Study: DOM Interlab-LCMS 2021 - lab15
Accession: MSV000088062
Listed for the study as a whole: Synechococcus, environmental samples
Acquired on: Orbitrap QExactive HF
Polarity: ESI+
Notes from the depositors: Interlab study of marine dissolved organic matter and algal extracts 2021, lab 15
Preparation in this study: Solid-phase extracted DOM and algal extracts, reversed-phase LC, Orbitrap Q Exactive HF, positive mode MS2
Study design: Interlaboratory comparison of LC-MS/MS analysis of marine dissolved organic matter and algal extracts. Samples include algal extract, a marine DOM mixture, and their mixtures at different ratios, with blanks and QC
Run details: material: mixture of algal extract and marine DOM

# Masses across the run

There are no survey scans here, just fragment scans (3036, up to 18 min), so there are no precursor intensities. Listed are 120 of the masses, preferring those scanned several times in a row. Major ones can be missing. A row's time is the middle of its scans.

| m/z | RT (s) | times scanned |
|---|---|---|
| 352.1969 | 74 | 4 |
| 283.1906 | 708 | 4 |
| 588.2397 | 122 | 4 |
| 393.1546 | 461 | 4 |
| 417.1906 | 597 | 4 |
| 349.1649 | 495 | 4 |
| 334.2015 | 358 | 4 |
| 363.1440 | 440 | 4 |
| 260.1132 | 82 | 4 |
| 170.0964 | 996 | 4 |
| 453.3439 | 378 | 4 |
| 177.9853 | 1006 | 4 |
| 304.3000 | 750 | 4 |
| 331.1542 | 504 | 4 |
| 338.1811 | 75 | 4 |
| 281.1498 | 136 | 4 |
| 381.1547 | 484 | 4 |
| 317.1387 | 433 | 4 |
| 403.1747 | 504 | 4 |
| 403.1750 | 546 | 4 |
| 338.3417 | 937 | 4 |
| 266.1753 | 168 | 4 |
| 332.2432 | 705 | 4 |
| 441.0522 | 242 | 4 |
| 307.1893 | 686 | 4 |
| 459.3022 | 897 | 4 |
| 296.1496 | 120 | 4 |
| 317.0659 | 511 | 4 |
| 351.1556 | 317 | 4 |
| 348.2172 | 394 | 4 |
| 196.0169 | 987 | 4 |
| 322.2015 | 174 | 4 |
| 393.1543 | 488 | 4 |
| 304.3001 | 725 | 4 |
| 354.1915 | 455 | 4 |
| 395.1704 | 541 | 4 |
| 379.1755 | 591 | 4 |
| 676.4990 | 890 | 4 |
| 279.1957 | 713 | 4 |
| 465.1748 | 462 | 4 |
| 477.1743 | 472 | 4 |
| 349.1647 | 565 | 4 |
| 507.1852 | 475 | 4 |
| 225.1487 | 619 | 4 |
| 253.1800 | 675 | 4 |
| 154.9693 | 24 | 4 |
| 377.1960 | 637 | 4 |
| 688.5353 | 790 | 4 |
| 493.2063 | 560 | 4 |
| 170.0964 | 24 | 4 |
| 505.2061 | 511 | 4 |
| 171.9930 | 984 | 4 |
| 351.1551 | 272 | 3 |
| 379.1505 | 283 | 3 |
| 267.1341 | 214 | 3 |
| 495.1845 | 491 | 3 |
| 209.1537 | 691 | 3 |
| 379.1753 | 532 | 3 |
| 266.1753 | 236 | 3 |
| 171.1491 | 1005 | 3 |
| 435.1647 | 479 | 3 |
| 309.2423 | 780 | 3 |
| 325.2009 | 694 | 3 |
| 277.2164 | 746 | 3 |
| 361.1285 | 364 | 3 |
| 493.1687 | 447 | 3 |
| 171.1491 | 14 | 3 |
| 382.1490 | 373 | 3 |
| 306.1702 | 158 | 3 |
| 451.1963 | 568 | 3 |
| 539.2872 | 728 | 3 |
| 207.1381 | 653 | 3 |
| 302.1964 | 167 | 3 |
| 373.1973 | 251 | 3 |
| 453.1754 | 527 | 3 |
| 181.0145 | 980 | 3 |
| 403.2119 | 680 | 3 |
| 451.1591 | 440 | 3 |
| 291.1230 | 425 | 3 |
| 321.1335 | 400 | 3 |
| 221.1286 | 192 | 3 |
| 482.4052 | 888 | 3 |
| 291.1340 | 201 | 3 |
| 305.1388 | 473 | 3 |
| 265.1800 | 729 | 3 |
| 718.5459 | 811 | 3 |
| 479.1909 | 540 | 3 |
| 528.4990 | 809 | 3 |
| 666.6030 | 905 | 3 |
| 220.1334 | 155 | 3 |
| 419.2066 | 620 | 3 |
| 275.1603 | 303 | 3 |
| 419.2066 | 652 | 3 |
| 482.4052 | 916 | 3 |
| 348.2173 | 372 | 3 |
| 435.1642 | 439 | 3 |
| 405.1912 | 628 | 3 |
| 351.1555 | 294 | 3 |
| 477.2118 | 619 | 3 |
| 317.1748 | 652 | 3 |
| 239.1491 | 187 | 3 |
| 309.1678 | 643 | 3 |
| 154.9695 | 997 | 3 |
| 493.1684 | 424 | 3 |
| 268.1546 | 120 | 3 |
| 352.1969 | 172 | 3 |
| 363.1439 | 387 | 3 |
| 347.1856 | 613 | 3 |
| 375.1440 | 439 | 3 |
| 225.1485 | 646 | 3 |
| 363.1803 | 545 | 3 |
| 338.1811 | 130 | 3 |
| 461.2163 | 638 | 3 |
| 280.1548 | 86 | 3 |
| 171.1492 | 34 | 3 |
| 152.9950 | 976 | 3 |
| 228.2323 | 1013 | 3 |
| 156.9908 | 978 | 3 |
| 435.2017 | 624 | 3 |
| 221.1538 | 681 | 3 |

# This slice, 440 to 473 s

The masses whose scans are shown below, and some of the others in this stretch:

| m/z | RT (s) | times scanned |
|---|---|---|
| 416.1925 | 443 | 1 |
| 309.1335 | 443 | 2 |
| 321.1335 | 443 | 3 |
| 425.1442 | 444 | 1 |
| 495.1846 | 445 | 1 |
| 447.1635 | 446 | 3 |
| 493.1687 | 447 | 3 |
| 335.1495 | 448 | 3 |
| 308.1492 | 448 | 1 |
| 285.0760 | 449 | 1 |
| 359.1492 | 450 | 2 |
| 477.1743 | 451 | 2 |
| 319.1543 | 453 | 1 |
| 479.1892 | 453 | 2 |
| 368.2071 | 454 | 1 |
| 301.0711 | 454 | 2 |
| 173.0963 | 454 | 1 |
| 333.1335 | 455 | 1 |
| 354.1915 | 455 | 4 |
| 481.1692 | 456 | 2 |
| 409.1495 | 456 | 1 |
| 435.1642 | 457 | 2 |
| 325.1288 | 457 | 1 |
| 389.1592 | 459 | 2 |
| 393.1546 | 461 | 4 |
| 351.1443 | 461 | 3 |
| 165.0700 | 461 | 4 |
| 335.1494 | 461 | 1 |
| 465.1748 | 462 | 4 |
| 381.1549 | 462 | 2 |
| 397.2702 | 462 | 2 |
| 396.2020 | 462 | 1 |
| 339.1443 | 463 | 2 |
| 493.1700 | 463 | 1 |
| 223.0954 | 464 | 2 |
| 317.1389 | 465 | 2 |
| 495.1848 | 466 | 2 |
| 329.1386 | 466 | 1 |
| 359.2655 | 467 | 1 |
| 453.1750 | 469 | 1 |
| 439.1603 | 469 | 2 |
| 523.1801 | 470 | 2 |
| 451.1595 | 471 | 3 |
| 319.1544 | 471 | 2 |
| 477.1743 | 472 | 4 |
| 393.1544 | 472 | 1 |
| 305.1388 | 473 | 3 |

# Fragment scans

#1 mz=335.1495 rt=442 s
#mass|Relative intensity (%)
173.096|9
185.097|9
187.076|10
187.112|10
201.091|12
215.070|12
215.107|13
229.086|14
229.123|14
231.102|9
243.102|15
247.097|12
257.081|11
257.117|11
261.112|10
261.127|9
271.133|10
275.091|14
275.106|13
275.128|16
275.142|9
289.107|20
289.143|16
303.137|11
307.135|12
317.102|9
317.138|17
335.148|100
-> Ion formula C18H23O6+; adduct and structure open. Confidence 0.99.
Annotated peaks:
173.096 C12H13O+
185.097 C13H13O+
187.076 C12H11O2+
187.112 C13H15O+
201.091 C13H13O2+
215.070 C13H11O3+
215.107 C14H15O2+
229.086 C14H13O3+
229.123 C15H17O2+
231.102 C14H15O3+
243.102 C15H15O3+ loss of C3H8O3
247.097 C14H15O4+ loss of C4H8O2
257.081 C15H13O4+
257.117 C16H17O3+ loss of C2H6O3
261.112 C15H17O4+ loss of C3H6O2
271.133 C17H19O3+ loss of CH2O2 + H2O
275.128 C16H19O4+ loss of C2H4O2
289.107 C16H17O5+ loss of C2H6O
289.143 C17H21O4+ loss of CH2O2
317.138 C18H21O5+ loss of H2O
335.148 C18H23O6+ (precursor)

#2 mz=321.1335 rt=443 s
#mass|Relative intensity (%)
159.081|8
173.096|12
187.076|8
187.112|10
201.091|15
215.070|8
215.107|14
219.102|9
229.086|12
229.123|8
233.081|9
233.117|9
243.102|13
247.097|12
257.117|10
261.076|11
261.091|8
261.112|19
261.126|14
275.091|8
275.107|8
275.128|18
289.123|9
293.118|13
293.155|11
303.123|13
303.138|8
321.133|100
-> Ion C17H21O6+, likely [M+H]+ of C17H20O6; structure open. Confidence 0.72.
Annotated peaks:
159.081 C11H11O+
173.096 C12H13O+
187.076 C12H11O2+
187.112 C13H15O+
201.091 C13H13O2+
215.070 C13H11O3+
215.107 C14H15O2+
219.102 C13H15O3+
229.086 C14H13O3+ loss of C3H8O3
229.123 C15H17O2+ loss of C2H4O4
233.081 C13H13O4+ loss of C4H8O2
233.117 C14H17O3+ loss of C3H4O3
243.102 C15H15O3+ loss of C2H6O3
247.097 C14H15O4+ loss of C3H6O2
257.117 C16H17O3+ loss of CH2O2 + H2O
261.076 C14H13O5+ loss of C3H8O
261.112 C15H17O4+ loss of C2H4O2
275.091 C15H15O5+ loss of C2H6O
275.128 C16H19O4+ loss of CH2O2
303.123 C17H19O5+ loss of H2O
321.133 C17H21O6+ (precursor)

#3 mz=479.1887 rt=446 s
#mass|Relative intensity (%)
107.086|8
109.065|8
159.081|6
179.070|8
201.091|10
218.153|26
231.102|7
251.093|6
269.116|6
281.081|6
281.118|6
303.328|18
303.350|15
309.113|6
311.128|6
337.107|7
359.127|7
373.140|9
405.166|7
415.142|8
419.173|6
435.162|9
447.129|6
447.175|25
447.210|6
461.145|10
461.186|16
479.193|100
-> Small ions: 109.065 C7H9O+, 107.086 C8H11+.

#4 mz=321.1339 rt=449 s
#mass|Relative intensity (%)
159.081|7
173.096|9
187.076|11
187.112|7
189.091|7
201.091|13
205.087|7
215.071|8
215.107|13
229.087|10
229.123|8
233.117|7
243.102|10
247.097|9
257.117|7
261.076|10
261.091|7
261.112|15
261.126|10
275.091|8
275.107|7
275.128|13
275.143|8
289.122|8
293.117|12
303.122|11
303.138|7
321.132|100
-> Ion C17H21O6+, likely [M+H]+ of C17H20O6; structure open. Confidence 0.72.
Annotated peaks:
159.081 C11H11O+
173.096 C12H13O+
187.076 C12H11O2+
187.112 C13H15O+
189.091 C12H13O2+
201.091 C13H13O2+
205.087 C12H13O3+
215.071 C13H11O3+
215.107 C14H15O2+
229.087 C14H13O3+ loss of C3H8O3
229.123 C15H17O2+ loss of C2H4O4
233.117 C14H17O3+ loss of C3H4O3
243.102 C15H15O3+ loss of C2H6O3
247.097 C14H15O4+ loss of C3H6O2
257.117 C16H17O3+ loss of CH2O2 + H2O
261.076 C14H13O5+ loss of C3H8O
261.112 C15H17O4+ loss of C2H4O2
275.091 C15H15O5+ loss of C2H6O
275.128 C16H19O4+ loss of CH2O2
303.122 C17H19O5+ loss of H2O
321.132 C17H21O6+ (precursor)

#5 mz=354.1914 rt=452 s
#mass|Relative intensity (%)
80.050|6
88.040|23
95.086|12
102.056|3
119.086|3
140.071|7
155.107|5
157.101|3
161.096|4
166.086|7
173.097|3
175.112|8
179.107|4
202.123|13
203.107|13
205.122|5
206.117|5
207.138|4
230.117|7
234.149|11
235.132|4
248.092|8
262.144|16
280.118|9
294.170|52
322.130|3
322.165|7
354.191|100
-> Ion C18H28NO6+, likely [M+H]+ of C18H27NO6; structure open. Confidence 0.96.
Annotated peaks:
80.050 C5H6N+
88.040 C3H6NO2+
95.086 C7H11+
102.056 C4H8NO2+
119.086 C9H11+
140.071 C7H10NO2+
155.107 C9H15O2+
157.101 C12H13+
161.096 C11H13O+
166.086 C9H12NO2+
173.097 C12H13O+
175.112 C12H15O+
179.107 C11H15O2+
202.123 C13H16NO+
203.107 C13H15O2+
205.122 C13H17O2+
206.117 C12H16NO2+
207.138 C13H19O2+
234.149 C14H20NO2+
262.144 C15H20NO3+ loss of C3H8O3
280.118 C14H18NO5+ loss of C4H10O
294.170 C16H24NO4+ loss of C2H4O2
322.165 C17H24NO5+ loss of CH4O
354.191 C18H28NO6+ (precursor)
Possible structures for C18H27NO6 [M+H]+ (probability):
COC(=O)CC1C(C(C)=CC=CC(C)C(=O)OC)CNC1C(=O)OC (in silico): 0.14
not listed: 0.86

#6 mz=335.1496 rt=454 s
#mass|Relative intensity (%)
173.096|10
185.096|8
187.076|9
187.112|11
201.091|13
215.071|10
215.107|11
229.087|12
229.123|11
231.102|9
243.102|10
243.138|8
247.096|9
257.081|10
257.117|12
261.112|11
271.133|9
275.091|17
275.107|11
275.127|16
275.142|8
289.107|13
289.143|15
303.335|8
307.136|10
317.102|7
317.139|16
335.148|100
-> Ion formula C18H23O6+; adduct and structure open. Confidence 0.99.
Annotated peaks:
173.096 C12H13O+
185.096 C13H13O+
187.076 C12H11O2+
187.112 C13H15O+
201.091 C13H13O2+
215.071 C13H11O3+
215.107 C14H15O2+
229.087 C14H13O3+
229.123 C15H17O2+
231.102 C14H15O3+
243.102 C15H15O3+ loss of C3H8O3
243.138 C16H19O2+ loss of C2H4O4
247.096 C14H15O4+ loss of C4H8O2
257.081 C15H13O4+
257.117 C16H17O3+ loss of C2H6O3
261.112 C15H17O4+ loss of C3H6O2
271.133 C17H19O3+ loss of CH2O2 + H2O
275.091 C15H15O5+ loss of C3H8O
275.127 C16H19O4+ loss of C2H4O2
289.143 C17H21O4+ loss of CH2O2
317.139 C18H21O5+ loss of H2O
335.148 C18H23O6+ (precursor)

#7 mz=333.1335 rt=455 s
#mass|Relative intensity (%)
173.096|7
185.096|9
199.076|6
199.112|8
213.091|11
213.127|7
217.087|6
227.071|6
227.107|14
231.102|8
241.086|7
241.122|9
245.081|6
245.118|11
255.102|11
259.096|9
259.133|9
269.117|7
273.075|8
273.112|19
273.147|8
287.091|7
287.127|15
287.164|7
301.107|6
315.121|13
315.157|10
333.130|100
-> Mass differences fit C2H6O to 287.091, C2H4O2 to 273.112, CH2O2 + H2O to 269.117, C2H2O3 to 259.133.

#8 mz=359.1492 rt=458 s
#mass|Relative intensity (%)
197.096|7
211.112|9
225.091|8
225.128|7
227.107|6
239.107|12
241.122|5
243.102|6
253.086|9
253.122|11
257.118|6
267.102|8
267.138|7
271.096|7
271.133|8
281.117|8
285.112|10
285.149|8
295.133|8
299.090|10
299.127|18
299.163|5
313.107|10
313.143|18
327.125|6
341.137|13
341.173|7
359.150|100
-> Ion formula C20H23O6+; adduct and structure open. Confidence 1.00.
Annotated peaks:
197.096 C14H13O+
211.112 C15H15O+
225.091 C15H13O2+
225.128 C16H17O+
227.107 C15H15O2+
239.107 C16H15O2+
241.122 C16H17O2+
243.102 C15H15O3+
253.086 C16H13O3+
253.122 C17H17O2+
257.118 C16H17O3+
267.102 C17H15O3+ loss of C3H8O3
267.138 C18H19O2+ loss of C2H4O4
271.096 C16H15O4+ loss of C4H8O2
271.133 C17H19O3+ loss of C3H4O3
281.117 C18H17O3+ loss of C2H6O3
285.112 C17H17O4+ loss of C3H6O2
285.149 C18H21O3+ loss of C2H2O3
295.133 C19H19O3+ loss of CH2O2 + H2O
313.107 C18H17O5+ loss of C2H6O
313.143 C19H21O4+ loss of CH2O2
327.125 C19H19O5+ loss of CH4O
359.150 C20H23O6+ (precursor)

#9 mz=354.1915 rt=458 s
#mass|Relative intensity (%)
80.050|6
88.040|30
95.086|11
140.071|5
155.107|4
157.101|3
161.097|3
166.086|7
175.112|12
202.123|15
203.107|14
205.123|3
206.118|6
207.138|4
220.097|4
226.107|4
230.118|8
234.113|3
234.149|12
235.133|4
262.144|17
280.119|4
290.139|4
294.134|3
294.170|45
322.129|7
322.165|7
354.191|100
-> Ion C18H28NO6+, likely [M+H]+ of C18H27NO6; structure open. Confidence 0.95.
Annotated peaks:
80.050 C5H6N+
88.040 C3H6NO2+
95.086 C7H11+
140.071 C7H10NO2+
155.107 C9H15O2+
157.101 C12H13+
161.097 C11H13O+
166.086 C9H12NO2+
175.112 C12H15O+
202.123 C13H16NO+
203.107 C13H15O2+
205.123 C13H17O2+
206.118 C12H16NO2+
207.138 C13H19O2+
220.097 C12H14NO3+
234.113 C13H16NO3+
234.149 C14H20NO2+
235.133 C14H19O3+
262.144 C15H20NO3+ loss of C3H8O3
280.119 C14H18NO5+ loss of C4H10O
290.139 C16H20NO4+
294.134 C15H20NO5+ loss of C3H8O
294.170 C16H24NO4+ loss of C2H4O2
322.165 C17H24NO5+ loss of CH4O
354.191 C18H28NO6+ (precursor)
Possible structures for C18H27NO6 [M+H]+ (probability):
COC(=O)CC1C(C(C)=CC=CC(C)C(=O)OC)CNC1C(=O)OC (in silico): 0.14
not listed: 0.86

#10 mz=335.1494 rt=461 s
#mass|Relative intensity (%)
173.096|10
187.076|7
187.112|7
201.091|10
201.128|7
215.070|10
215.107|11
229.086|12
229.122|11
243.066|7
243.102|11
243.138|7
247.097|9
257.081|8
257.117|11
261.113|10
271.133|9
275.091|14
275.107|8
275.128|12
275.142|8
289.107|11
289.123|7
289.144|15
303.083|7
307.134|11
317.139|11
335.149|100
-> Ion formula C18H23O6+; adduct and structure open. Confidence 0.99.
Annotated peaks:
173.096 C12H13O+
187.076 C12H11O2+
187.112 C13H15O+
201.091 C13H13O2+
201.128 C14H17O+
215.070 C13H11O3+
215.107 C14H15O2+
229.086 C14H13O3+
229.122 C15H17O2+
243.102 C15H15O3+ loss of C3H8O3
243.138 C16H19O2+ loss of C2H4O4
247.097 C14H15O4+ loss of C4H8O2
257.081 C15H13O4+
257.117 C16H17O3+ loss of C2H6O3
261.113 C15H17O4+ loss of C3H6O2
271.133 C17H19O3+ loss of CH2O2 + H2O
275.091 C15H15O5+ loss of C3H8O
275.128 C16H19O4+ loss of C2H4O2
289.107 C16H17O5+ loss of C2H6O
289.144 C17H21O4+ loss of CH2O2
317.139 C18H21O5+ loss of H2O
335.149 C18H23O6+ (precursor)

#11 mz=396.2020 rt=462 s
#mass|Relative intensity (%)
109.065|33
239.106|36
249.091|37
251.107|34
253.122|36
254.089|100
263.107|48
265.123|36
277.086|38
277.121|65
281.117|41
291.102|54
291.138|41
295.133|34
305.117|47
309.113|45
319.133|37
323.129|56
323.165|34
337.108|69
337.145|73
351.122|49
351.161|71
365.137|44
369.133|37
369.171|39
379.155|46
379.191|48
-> Tentative composition C20H30NO7+. Much of the strong signal is not assigned to this ion.

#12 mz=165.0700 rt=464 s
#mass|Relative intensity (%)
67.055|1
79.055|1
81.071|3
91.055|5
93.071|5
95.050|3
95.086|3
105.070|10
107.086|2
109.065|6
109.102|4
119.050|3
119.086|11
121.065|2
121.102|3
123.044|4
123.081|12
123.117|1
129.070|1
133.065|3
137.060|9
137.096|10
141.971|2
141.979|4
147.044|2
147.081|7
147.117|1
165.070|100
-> Small ions: 91.055 C7H7+.

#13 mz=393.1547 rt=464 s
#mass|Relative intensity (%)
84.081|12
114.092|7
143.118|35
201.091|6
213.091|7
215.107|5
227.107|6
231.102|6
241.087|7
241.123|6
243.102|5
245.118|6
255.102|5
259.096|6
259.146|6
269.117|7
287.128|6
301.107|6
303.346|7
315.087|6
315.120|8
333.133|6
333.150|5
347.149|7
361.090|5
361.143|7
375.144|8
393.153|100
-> Mass differences fit H2O to 375.144, CH2O2 to 347.149, C6H10O5 to 231.102, C6H12O6 to 213.091. Small ions: 143.118 C7H15N2O+, 114.092 C6H12NO+, 84.081 C5H10N+.

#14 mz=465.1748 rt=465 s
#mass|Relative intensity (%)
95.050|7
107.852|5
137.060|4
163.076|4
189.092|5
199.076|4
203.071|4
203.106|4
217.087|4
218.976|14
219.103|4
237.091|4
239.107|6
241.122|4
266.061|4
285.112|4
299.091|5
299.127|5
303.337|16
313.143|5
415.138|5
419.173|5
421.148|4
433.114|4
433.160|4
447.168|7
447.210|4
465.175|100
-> Mass differences fit C6H12O6 to 285.112. Small ions: 137.060 C8H9O2+, 95.050 C6H7O+.

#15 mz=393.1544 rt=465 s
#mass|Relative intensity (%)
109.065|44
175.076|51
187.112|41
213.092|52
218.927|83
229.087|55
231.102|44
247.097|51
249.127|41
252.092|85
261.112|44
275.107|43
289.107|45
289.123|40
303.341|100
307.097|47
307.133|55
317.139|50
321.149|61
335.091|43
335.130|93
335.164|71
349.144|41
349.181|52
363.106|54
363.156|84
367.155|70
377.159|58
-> Tentative composition C20H25O8+.

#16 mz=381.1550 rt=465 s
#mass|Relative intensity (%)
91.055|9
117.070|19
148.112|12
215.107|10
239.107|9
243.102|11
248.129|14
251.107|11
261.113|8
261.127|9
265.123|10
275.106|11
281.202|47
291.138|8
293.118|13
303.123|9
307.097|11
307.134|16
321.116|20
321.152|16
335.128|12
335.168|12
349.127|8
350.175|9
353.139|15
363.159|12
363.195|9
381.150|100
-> Small ions: 148.112 C10H14N+, 117.070 C9H9+.

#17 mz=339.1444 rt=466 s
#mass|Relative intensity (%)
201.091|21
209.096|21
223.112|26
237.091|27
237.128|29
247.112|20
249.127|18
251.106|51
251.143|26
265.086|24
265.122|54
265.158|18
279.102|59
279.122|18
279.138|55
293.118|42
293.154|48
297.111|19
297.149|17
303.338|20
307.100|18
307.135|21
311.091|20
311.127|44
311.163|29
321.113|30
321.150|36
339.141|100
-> Ion formula C17H23O7+; adduct and structure open. This ion alone may not settle the call.

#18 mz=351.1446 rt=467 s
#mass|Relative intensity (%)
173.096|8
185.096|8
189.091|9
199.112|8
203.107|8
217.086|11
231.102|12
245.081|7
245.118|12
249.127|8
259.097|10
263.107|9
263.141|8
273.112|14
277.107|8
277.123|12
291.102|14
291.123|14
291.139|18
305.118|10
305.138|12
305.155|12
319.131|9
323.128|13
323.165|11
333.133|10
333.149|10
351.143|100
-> Tentative composition C18H23O7+. Confidence 0.64.
Annotated peaks:
173.096 C12H13O+
185.096 C13H13O+
189.091 C12H13O2+
199.112 C14H15O+
203.107 C13H15O2+
217.086 C13H13O3+
231.102 C14H15O3+
245.081 C14H13O4+
245.118 C15H17O3+
259.097 C15H15O4+ loss of C3H8O3
273.112 C16H17O4+ loss of C2H6O3
277.107 C15H17O5+ loss of C3H6O2
291.123 C16H19O5+ loss of C2H4O2
333.133 C18H21O6+ loss of H2O
351.143 C18H23O7+ (precursor)

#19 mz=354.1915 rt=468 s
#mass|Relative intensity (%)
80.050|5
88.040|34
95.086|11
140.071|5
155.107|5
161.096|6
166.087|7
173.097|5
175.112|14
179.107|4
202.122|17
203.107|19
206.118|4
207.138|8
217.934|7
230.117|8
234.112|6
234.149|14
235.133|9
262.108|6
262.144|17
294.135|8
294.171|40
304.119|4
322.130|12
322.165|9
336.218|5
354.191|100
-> Ion C18H28NO6+, likely [M+H]+ of C18H27NO6; structure open. Confidence 0.91. Class: Carboxylic acids and derivatives.
Annotated peaks:
80.050 C5H6N+
88.040 C3H6NO2+
95.086 C7H11+
140.071 C7H10NO2+
155.107 C9H15O2+
161.096 C11H13O+
166.087 C9H12NO2+
173.097 C12H13O+
175.112 C12H15O+
179.107 C11H15O2+
202.122 C13H16NO+
203.107 C13H15O2+
206.118 C12H16NO2+
207.138 C13H19O2+
234.112 C13H16NO3+
234.149 C14H20NO2+
235.133 C14H19O3+
262.144 C15H20NO3+ loss of C3H8O3
294.135 C15H20NO5+ loss of C3H8O
294.171 C16H24NO4+ loss of C2H4O2
322.165 C17H24NO5+ loss of CH4O
354.191 C18H28NO6+ (precursor)
Possible structures for C18H27NO6 [M+H]+ (probability):
COC(=O)CC1C(C(C)=CC=CC(C)C(=O)OC)CNC1C(=O)OC (in silico): 0.12
not listed: 0.88

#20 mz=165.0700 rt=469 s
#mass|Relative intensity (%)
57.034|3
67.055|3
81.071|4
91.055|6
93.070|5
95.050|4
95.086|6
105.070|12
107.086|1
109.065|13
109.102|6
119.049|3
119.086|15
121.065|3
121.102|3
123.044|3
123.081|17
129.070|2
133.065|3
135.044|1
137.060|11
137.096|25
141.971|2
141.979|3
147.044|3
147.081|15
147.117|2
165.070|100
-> Small ions: 91.055 C7H7+.

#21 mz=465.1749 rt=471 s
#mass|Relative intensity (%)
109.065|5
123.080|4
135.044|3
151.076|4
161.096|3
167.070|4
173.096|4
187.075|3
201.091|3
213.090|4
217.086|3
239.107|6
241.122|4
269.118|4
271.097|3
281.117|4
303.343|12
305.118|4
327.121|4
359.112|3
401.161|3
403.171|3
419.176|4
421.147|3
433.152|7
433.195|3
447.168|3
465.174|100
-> Small ions: 151.076 C9H11O2+, 123.080 C8H11O+, 109.065 C7H9O+.

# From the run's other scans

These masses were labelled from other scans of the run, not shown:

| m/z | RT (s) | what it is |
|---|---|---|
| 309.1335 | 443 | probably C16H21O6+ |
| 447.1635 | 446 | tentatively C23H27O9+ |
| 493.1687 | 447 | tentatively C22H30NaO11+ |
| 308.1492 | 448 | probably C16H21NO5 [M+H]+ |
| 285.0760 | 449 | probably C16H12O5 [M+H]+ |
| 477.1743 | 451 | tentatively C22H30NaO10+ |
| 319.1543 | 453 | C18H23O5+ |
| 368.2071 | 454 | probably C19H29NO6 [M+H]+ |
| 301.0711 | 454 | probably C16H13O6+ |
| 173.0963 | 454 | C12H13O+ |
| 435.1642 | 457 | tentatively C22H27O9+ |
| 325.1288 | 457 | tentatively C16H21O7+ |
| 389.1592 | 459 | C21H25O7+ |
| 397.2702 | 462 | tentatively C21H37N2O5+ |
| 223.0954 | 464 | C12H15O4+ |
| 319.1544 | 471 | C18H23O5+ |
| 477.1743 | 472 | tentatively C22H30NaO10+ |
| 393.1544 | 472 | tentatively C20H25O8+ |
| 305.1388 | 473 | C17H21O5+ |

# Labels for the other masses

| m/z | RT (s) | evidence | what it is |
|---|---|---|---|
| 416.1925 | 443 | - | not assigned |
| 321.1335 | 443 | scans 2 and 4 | probably C17H20O6 [M+H]+ |
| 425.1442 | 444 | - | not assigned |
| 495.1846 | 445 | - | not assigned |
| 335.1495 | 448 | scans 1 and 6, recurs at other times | C18H23O6+ (perhaps background, or a peak's tail) |
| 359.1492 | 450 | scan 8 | C20H23O6+ |
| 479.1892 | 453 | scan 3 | not assigned |
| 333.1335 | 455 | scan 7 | not assigned |
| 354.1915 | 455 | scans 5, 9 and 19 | probably C18H27NO6 [M+H]+ |
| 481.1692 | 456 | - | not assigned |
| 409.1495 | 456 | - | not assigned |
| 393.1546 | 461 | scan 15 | tentatively C20H25O8+ |
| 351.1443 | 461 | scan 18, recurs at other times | tentatively C18H23O7+ (perhaps background, or a peak's tail) |
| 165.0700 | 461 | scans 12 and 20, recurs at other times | not assigned (perhaps background, or a peak's tail) |
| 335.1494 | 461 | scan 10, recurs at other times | C18H23O6+ (perhaps background, or a peak's tail) |
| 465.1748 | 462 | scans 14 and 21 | not assigned |
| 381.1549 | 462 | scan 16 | not assigned |
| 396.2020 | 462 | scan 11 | tentatively C20H30NO7+ (the spectrum may be mixed) |
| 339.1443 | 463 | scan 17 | probably C17H23O7+ |
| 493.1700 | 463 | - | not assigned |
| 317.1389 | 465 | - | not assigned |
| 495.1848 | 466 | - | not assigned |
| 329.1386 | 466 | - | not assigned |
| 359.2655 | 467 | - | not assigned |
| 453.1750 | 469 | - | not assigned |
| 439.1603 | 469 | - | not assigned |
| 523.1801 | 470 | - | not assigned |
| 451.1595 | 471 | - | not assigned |